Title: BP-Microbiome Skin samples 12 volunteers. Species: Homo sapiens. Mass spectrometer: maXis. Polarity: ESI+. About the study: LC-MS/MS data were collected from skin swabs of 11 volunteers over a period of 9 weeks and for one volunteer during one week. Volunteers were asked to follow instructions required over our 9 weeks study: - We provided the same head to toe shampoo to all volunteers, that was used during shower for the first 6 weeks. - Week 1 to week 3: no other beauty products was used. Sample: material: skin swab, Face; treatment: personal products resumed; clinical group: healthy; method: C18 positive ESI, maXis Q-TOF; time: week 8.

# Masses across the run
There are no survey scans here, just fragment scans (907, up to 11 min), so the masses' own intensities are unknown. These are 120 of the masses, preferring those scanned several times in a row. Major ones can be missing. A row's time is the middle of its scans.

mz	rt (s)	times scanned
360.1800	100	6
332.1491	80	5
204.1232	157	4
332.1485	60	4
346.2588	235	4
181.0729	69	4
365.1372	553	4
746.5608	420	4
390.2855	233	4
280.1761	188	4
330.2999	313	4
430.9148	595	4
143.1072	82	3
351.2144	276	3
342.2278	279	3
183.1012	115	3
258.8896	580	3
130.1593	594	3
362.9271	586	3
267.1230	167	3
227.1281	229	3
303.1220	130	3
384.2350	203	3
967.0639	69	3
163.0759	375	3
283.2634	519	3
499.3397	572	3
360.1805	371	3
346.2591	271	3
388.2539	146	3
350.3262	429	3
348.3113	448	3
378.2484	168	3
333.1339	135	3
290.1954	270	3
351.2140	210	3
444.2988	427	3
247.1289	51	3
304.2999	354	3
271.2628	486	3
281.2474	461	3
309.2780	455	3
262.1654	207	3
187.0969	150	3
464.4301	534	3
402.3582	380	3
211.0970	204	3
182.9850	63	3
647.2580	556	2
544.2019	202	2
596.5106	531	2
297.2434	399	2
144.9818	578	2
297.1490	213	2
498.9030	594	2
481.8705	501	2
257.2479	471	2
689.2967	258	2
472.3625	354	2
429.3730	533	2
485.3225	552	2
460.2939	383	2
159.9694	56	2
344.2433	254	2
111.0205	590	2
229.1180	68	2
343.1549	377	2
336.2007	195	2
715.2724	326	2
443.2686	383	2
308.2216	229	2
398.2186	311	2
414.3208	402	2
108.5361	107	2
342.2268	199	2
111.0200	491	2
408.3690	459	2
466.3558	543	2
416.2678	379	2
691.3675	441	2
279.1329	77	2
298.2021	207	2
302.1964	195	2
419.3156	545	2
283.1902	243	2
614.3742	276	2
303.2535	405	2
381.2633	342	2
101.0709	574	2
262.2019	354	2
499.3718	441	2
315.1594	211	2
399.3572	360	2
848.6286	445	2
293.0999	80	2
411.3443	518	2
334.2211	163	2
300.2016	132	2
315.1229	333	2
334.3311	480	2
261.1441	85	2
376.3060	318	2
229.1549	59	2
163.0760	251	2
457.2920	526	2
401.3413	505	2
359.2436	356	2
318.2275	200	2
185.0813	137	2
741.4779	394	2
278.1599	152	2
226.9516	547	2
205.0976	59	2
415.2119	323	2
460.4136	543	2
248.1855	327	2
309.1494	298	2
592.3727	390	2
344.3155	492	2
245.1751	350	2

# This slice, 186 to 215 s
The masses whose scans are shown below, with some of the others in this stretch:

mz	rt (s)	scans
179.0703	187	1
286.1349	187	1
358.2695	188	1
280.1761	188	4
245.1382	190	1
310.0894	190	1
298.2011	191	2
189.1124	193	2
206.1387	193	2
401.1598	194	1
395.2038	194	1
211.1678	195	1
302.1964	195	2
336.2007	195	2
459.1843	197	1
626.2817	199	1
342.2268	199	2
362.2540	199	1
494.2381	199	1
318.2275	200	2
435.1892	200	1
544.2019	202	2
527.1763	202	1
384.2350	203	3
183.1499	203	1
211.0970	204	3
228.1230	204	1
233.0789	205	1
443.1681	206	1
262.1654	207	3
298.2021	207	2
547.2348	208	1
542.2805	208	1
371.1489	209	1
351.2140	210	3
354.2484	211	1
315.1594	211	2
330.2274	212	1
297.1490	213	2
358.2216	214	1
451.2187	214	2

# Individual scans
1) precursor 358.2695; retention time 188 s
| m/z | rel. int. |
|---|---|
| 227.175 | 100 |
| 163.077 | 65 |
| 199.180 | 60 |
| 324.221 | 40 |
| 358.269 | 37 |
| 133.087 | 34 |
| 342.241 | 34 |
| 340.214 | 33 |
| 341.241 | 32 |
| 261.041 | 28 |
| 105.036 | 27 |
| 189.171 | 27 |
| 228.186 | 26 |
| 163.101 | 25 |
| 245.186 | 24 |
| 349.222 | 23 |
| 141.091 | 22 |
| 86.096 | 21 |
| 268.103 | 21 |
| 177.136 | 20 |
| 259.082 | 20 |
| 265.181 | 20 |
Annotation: Neutral losses: NH3 to 341.241. Small ions: 86.096 C5H12N+. Possible markers: 86.096 (leucine or isoleucine immonium).

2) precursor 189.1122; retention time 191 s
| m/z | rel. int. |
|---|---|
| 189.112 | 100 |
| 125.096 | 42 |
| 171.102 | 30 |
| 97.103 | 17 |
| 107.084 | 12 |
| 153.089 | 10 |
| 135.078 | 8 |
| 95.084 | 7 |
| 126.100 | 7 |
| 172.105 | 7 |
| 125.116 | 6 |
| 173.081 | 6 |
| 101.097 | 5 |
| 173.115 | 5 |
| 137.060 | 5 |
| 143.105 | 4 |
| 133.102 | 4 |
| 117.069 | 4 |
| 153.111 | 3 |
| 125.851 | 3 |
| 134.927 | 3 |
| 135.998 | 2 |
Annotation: Assigned ions: 173.081 C8H13O4+, 171.102 C9H15O3+, 137.060 C8H9O2+, 125.096 C8H13O+, 101.097 C6H13O+, 95.084 C7H11+. Likely formula C9H16O4 ([M+H]+, ion C9H17O4+).
Structure candidates for C9H16O4 [M+H]+, most likely first:
Azelaic acid, O=C(O)CCCCCCCC(=O)O 0.38
not listed 0.62

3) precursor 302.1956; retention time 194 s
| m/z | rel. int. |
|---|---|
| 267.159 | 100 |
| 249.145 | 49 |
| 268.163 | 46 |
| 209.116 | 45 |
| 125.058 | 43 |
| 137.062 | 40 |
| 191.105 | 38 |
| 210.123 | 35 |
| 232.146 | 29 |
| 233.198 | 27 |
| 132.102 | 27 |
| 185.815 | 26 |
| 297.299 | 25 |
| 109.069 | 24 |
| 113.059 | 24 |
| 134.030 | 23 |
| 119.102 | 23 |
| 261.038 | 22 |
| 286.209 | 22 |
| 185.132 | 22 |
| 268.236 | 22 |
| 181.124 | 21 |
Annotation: Neutral losses: H2O + NH3 to 267.159. Assigned ions: 267.159 C15H23O4+, 209.116 C12H17O3+, 191.105 C12H15O2+, 125.058 C7H9O2+. Tentative composition C15H28NO5+. Some main peaks are unassigned, so the spectrum may be mixed.

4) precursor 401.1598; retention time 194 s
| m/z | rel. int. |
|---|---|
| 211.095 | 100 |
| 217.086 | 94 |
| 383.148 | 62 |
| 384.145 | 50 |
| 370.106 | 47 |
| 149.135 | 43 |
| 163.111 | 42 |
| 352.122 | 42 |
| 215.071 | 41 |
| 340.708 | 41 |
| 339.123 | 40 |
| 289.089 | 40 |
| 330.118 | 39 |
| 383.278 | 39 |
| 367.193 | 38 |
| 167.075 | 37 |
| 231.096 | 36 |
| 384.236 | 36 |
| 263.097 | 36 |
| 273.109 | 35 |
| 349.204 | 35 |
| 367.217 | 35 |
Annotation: Neutral losses: H2O to 383.148. Fragment formulas: 383.148 C22H23O6+, 339.123 C20H19O5+, 217.086 C13H13O3+, 215.071 C13H11O3+, 211.095 C11H15O4+, 163.111 C11H15O+. Tentative composition C22H25O7+. Some main peaks are unassigned, so the spectrum may be mixed.

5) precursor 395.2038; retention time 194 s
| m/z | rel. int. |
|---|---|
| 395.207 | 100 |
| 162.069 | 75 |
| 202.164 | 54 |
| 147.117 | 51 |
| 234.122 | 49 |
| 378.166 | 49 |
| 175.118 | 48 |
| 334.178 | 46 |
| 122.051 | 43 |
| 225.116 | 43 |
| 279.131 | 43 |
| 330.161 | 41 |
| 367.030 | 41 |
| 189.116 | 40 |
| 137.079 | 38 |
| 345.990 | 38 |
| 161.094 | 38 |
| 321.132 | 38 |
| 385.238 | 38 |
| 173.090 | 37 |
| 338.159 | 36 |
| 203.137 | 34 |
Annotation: Tentative composition C19H32NaO7+. Another ion of the same compound would help confirm this. Some main peaks are unassigned, so the spectrum may be mixed.

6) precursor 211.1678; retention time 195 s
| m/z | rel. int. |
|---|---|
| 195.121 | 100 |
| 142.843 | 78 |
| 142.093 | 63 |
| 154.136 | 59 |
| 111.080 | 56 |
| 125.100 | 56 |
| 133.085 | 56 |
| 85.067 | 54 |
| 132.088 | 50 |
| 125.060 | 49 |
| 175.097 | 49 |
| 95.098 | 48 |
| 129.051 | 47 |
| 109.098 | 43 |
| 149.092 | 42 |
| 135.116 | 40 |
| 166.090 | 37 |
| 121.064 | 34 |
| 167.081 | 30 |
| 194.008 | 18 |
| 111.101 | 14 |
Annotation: Tentative composition C13H23O2+. A better scan would help confirm this. Some main peaks are unassigned, so the spectrum may be mixed.

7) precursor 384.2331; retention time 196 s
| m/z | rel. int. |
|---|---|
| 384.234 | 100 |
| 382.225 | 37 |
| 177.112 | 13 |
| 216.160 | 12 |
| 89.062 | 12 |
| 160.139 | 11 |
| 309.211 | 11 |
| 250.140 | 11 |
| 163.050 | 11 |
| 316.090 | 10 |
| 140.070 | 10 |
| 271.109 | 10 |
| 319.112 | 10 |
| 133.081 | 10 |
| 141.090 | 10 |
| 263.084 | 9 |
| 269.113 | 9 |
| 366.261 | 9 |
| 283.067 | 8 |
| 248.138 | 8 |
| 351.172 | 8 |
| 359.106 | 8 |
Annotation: Tentative composition C18H35NNaO6+. Another ion of the same compound would help confirm this.

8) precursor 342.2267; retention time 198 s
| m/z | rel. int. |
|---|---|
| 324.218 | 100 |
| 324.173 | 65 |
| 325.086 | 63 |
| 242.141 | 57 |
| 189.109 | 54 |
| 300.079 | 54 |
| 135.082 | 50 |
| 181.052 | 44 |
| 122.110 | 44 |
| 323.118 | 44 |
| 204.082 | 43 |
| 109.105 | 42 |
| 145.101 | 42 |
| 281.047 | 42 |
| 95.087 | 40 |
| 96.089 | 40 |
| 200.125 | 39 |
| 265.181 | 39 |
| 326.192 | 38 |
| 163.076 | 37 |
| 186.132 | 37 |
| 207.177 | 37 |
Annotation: Tentative composition C18H32NO5+. The call may need more than this one scan.

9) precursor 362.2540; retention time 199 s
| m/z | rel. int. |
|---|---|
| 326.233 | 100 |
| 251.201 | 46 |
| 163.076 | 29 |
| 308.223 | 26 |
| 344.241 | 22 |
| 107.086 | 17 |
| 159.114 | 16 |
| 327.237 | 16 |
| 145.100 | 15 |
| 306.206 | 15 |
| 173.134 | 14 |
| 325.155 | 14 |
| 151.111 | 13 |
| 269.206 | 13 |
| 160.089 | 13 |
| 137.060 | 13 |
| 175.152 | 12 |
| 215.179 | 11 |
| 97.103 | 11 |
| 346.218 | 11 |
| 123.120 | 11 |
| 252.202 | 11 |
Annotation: Neutral losses: H2O to 344.241, 2 H2O to 326.233, 3 H2O to 308.223. Fragments: 326.233 C18H32NO4+, 308.223 C18H30NO3+, 251.201 C16H27O2+, 163.076 C10H11O2+. Tentative composition C18H36NO6+.
Structure candidates for C18H35NO6 [M+H]+, most likely first:
Broussonetine F, O=C(CCCCO)CCCCCCCC(O)C1NC(CO)C(O)C1O 0.06
Broussonetine E, O=C(CCCO)CCCCCCCCC(O)C1NC(CO)C(O)C1O 0.06
not listed 0.88

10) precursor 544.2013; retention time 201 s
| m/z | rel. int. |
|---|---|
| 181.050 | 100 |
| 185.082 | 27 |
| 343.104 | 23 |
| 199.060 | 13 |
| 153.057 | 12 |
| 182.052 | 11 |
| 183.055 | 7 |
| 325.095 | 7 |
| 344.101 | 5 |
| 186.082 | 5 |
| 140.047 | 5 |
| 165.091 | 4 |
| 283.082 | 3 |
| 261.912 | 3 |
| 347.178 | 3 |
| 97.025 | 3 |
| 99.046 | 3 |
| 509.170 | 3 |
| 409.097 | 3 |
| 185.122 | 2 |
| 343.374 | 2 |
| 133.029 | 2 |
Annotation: Fragment formulas: 343.104 C15H19O9+, 185.082 C9H13O4+, 181.050 C9H9O4+. [M+NH4]+ of C24H30O13; a weak lead is COc1cc(C(=O)OCC2OC(Oc3cc(OC)c(OC)c(OC)c3)C(O)C(O)C2O)cc(OC)c1O or something close to it. Class: Tannins.
Structure candidates for C24H30O13 [M+NH4]+, most likely first:
COc1cc(C(=O)OCC2OC(Oc3cc(OC)c(OC)c(OC)c3)C(O)C(O)C2O)cc(OC)c1O 0.38
not listed 0.62

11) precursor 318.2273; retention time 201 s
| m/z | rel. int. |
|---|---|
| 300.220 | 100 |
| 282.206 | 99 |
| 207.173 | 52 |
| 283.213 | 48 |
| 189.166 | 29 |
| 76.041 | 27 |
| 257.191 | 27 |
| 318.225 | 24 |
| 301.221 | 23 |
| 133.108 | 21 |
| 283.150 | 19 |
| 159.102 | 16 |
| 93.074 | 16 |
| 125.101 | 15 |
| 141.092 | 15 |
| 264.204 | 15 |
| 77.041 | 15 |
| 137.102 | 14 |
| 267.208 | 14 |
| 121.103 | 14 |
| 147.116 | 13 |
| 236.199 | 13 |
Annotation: Neutral losses: 2 H2O to 282.206. Tentative composition C16H32NO5+. A better scan would help confirm this.

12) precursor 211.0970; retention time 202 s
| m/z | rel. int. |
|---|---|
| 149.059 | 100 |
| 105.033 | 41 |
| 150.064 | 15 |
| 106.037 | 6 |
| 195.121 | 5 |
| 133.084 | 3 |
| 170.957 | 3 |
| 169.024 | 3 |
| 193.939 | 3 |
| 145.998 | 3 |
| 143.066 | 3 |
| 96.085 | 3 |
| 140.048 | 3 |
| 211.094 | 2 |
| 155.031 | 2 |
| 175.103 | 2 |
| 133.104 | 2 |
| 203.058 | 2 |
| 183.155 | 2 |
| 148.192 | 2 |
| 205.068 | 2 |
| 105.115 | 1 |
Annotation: Likely 2-(2-Hydroxyethoxy)ethyl benzoate, O=C(OCCOCCO)c1ccccc1 (C11H14O4, [M+H]+). Class: Benzene and substituted derivatives. A better scan would help confirm this.
Structure candidates for C11H14O4 [M+H]+, most likely first:
2-(2-Hydroxyethoxy)ethyl benzoate, O=C(OCCOCCO)c1ccccc1 0.76
not listed 0.24

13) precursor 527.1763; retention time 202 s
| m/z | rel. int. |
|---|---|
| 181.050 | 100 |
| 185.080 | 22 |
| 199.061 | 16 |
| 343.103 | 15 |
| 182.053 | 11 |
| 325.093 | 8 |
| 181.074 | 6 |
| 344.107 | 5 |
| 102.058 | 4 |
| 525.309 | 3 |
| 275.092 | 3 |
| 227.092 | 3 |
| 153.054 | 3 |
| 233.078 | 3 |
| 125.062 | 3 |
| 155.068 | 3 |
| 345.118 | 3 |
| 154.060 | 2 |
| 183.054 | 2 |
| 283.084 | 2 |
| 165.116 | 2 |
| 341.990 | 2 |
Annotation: Appears at about the same time as scan 10, and together they fit one molecule, C24H30O13, as [M+NH4]+ there and [M+H]+ here. Peaks explained: 343.103 C15H19O9+, 199.061 C9H11O5+, 185.080 C9H13O4+, 181.050 C9H9O4+. [M+H]+ of C24H30O13; a weak lead is COc1cc(C(=O)OCC2OC(Oc3cc(OC)c(OC)c(OC)c3)C(O)C(O)C2O)cc(OC)c1O or something close to it. Class: Tannins.
Structure candidates for C24H30O13 [M+H]+, most likely first:
COc1cc(C(=O)OCC2OC(Oc3cc(OC)c(OC)c(OC)c3)C(O)C(O)C2O)cc(OC)c1O 0.12
COc1cc(OC)c(OC2OC(COC(=O)c3cc(OC)c(O)c(OC)c3)C(O)C(O)C2O)c(OC)c1 (in silico) 0.04
not listed 0.84

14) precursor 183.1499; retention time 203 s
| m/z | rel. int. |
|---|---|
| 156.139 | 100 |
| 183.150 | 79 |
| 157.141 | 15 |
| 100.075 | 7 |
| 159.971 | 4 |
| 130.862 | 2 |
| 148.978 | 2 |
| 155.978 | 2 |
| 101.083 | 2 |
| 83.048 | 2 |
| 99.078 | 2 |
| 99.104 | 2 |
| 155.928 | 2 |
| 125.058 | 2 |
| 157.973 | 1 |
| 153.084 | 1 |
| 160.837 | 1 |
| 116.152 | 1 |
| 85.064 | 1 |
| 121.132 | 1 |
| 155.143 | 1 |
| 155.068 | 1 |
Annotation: Likely formula C10H18N2O ([M+H]+, ion C10H19N2O+).

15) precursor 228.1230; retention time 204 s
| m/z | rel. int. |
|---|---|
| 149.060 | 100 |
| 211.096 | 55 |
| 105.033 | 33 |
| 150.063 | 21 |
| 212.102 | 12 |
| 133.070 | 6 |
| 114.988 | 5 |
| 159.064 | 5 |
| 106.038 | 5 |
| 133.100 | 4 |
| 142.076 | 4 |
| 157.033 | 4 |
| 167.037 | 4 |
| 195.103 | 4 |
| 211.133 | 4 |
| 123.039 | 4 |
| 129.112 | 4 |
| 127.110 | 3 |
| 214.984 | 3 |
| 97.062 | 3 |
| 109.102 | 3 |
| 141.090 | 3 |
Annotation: Comes out with scan 12, and the two masses fit one molecule, C11H14O4, as [M+H]+ there and [M+NH4]+ here. Neutral losses: NH3 to 211.096. Assigned ions: 211.096 C11H15O4+, 149.060 C9H9O2+. Likely 2-(2-Hydroxyethoxy)ethyl benzoate, O=C(OCCOCCO)c1ccccc1 (C11H14O4, [M+NH4]+). Class: Benzene and substituted derivatives.
Structure candidates for C11H14O4 [M+NH4]+, most likely first:
2-(2-Hydroxyethoxy)ethyl benzoate, O=C(OCCOCCO)c1ccccc1 0.72
not listed 0.28

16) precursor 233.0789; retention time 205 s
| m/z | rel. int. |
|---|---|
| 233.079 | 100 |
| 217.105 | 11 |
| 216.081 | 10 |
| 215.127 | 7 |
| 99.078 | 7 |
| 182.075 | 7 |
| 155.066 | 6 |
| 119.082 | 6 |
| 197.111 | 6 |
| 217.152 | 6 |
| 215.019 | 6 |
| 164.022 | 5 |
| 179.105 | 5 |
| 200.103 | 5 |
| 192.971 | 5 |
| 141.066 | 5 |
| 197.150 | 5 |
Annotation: Appears at about the same time as scan 12, and together they fit one molecule, C11H14O4, as [M+H]+ there and [M+Na]+ here. So this ion is probably C11H14NaO4+.

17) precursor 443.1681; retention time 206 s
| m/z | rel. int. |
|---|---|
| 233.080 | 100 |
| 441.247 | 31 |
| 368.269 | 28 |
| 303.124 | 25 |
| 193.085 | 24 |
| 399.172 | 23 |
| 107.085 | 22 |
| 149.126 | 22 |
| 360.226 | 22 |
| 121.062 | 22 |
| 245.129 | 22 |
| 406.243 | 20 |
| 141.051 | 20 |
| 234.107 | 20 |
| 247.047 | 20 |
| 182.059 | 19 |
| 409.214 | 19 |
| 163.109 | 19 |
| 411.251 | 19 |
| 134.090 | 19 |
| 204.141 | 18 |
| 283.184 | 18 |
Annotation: Comes out with scan 12, and the two masses fit one molecule, C11H14O4, as [M+H]+ there and [2M+Na]+ here. The ion is then C22H28NaO8+.

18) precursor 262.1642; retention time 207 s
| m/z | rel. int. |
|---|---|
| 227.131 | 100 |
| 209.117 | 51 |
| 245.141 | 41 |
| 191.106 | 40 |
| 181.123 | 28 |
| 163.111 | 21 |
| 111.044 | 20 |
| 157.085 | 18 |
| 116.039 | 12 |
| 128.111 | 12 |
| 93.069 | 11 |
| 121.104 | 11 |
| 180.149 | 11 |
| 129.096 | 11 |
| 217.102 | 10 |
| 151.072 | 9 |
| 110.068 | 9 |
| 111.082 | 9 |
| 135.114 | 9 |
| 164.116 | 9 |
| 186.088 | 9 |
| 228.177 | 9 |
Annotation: The ion is C12H24NO5+.

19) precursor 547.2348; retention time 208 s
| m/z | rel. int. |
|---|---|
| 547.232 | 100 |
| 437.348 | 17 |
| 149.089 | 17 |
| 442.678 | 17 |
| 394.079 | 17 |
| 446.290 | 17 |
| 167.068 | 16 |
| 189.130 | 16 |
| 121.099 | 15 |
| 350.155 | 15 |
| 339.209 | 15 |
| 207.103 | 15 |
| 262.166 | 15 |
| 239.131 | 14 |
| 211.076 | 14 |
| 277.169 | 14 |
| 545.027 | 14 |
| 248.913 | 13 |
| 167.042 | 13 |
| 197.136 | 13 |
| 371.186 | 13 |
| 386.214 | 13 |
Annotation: The ion is C23H40NaO13+. Another ion of the same compound would help confirm this. Some main peaks are unassigned, so the spectrum may be mixed.

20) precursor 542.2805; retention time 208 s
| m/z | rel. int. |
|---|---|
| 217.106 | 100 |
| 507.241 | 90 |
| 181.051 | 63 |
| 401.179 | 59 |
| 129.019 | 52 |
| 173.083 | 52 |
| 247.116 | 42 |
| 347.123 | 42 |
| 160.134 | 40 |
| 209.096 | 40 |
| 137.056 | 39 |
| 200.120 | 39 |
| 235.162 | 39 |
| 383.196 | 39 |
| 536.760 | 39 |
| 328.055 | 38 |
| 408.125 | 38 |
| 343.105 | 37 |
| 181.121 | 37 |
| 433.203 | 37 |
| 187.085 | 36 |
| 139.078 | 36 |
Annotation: Neutral losses: H2O + NH3 to 507.241. The ion is C23H44NO13+. A better scan would help confirm this.

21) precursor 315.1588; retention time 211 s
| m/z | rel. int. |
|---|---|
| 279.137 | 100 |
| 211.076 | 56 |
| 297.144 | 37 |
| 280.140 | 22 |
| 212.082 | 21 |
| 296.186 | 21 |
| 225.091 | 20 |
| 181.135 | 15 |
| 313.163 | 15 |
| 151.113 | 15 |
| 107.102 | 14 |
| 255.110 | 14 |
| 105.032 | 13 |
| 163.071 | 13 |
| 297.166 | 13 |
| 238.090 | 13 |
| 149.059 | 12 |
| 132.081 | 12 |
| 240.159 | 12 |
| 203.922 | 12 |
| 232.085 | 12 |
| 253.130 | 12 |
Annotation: Neutral losses: 2 H2O to 279.137. Assigned ions: 279.137 C19H19O2+, 225.091 C15H13O2+, 211.076 C14H11O2+, 151.113 C10H15O+. The ion is C19H23O4+. Some main peaks are unassigned, so the spectrum may be mixed.

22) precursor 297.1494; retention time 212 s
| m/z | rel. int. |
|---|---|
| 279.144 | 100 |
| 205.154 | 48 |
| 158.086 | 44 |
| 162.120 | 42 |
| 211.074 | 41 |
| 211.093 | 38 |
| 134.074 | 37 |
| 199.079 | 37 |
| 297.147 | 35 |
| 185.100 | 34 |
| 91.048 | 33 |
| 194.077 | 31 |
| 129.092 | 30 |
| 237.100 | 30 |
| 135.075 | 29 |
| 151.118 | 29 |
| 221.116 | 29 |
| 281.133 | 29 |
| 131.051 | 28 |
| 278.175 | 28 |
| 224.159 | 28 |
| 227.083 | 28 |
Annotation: Assigned ions: 221.116 C13H17O3+, 211.074 C14H11O2+, 129.092 C7H13O2+. Tentative composition C19H21O3+. Some main peaks are unassigned, so the spectrum may be mixed.

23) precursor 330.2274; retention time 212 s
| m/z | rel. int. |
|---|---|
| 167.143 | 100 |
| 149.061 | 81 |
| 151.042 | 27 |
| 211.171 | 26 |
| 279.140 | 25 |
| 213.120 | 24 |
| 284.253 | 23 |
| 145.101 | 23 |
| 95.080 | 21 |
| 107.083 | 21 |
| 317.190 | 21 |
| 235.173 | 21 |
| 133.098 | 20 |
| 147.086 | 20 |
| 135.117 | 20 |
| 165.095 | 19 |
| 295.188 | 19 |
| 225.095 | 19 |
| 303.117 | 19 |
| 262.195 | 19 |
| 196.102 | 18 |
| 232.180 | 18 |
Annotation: Assigned product ions: 167.143 C11H19O+, 149.061 C9H9O2+. Tentative composition C17H32NO5+. Some main peaks are unassigned, so the spectrum may be mixed.

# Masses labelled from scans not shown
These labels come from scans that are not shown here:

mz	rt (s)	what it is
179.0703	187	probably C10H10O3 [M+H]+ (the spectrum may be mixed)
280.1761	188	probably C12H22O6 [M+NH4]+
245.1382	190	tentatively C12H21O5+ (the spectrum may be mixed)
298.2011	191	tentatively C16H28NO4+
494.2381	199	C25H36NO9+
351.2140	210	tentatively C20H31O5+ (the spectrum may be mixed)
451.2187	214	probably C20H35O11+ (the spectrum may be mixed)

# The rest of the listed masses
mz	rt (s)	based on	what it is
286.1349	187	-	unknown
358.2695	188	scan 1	unknown
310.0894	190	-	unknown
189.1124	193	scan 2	probably C9H16O4 [M+H]+
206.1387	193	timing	probably [M+NH4]+ of the molecule that gives 189.1124 (C9H16O4)
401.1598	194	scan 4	tentatively C22H25O7+ (the spectrum may be mixed)
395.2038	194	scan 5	tentatively C19H32NaO7+ (the spectrum may be mixed)
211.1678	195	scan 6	tentatively C13H23O2+ (the spectrum may be mixed)
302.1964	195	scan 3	tentatively C15H28NO5+ (the spectrum may be mixed)
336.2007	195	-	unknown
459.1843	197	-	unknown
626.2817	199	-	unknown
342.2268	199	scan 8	tentatively C18H32NO5+
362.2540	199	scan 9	tentatively C18H36NO6+
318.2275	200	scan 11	tentatively C16H32NO5+
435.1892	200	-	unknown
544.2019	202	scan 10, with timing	probably [M+NH4]+ of the molecule that gives 527.1763 (C24H30O13)
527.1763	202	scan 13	tentatively COc1cc(C(=O)OCC2OC(Oc3cc(OC)c(OC)c(OC)c3)C(O)C(O)C2O)cc(OC)c1O or an isomer, C24H30O13 [M+H]+
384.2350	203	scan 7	tentatively C18H35NNaO6+
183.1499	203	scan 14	probably C10H18N2O [M+H]+
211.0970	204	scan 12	likely 2-(2-Hydroxyethoxy)ethyl benzoate, C11H14O4 [M+H]+, usually a lab contaminant
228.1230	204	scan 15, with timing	probably [M+NH4]+ of the molecule that gives 211.0970 (likely 2-(2-Hydroxyethoxy)ethyl benzoate), usually a lab contaminant
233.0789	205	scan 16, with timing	probably [M+Na]+ of the molecule that gives 211.0970 (likely 2-(2-Hydroxyethoxy)ethyl benzoate), usually a lab contaminant
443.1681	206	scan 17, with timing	probably [2M+Na]+ of the molecule that gives 211.0970 (likely 2-(2-Hydroxyethoxy)ethyl benzoate), usually a lab contaminant
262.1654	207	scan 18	probably C12H24NO5+
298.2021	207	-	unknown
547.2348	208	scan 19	probably C23H40NaO13+ (the spectrum may be mixed)
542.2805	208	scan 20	probably C23H44NO13+
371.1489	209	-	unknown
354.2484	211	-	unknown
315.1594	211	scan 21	probably C19H23O4+ (the spectrum may be mixed)
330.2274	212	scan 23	tentatively C17H32NO5+ (the spectrum may be mixed)
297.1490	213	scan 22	tentatively C19H21O3+ (the spectrum may be mixed)
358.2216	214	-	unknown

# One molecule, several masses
- At 193 s, 2 masses probably come from one molecule, C9H16O4: 189.1124 [M+H]+ and 206.1387 [M+NH4]+.
- At 202 s, 2 masses probably come from one molecule, tentatively COc1cc(C(=O)OCC2OC(Oc3cc(OC)c(OC)c(OC)c3)C(O)C(O)C2O)cc(OC)c1O or an isomer (C24H30O13): 527.1763 [M+H]+ and 544.2019 [M+NH4]+.
- At 204 s, 4 masses probably come from one molecule, likely 2-(2-Hydroxyethoxy)ethyl benzoate (C11H14O4), usually a lab contaminant: 211.0970 [M+H]+, 233.0789 [M+Na]+, 228.1230 [M+NH4]+ and 443.1681 [2M+Na]+.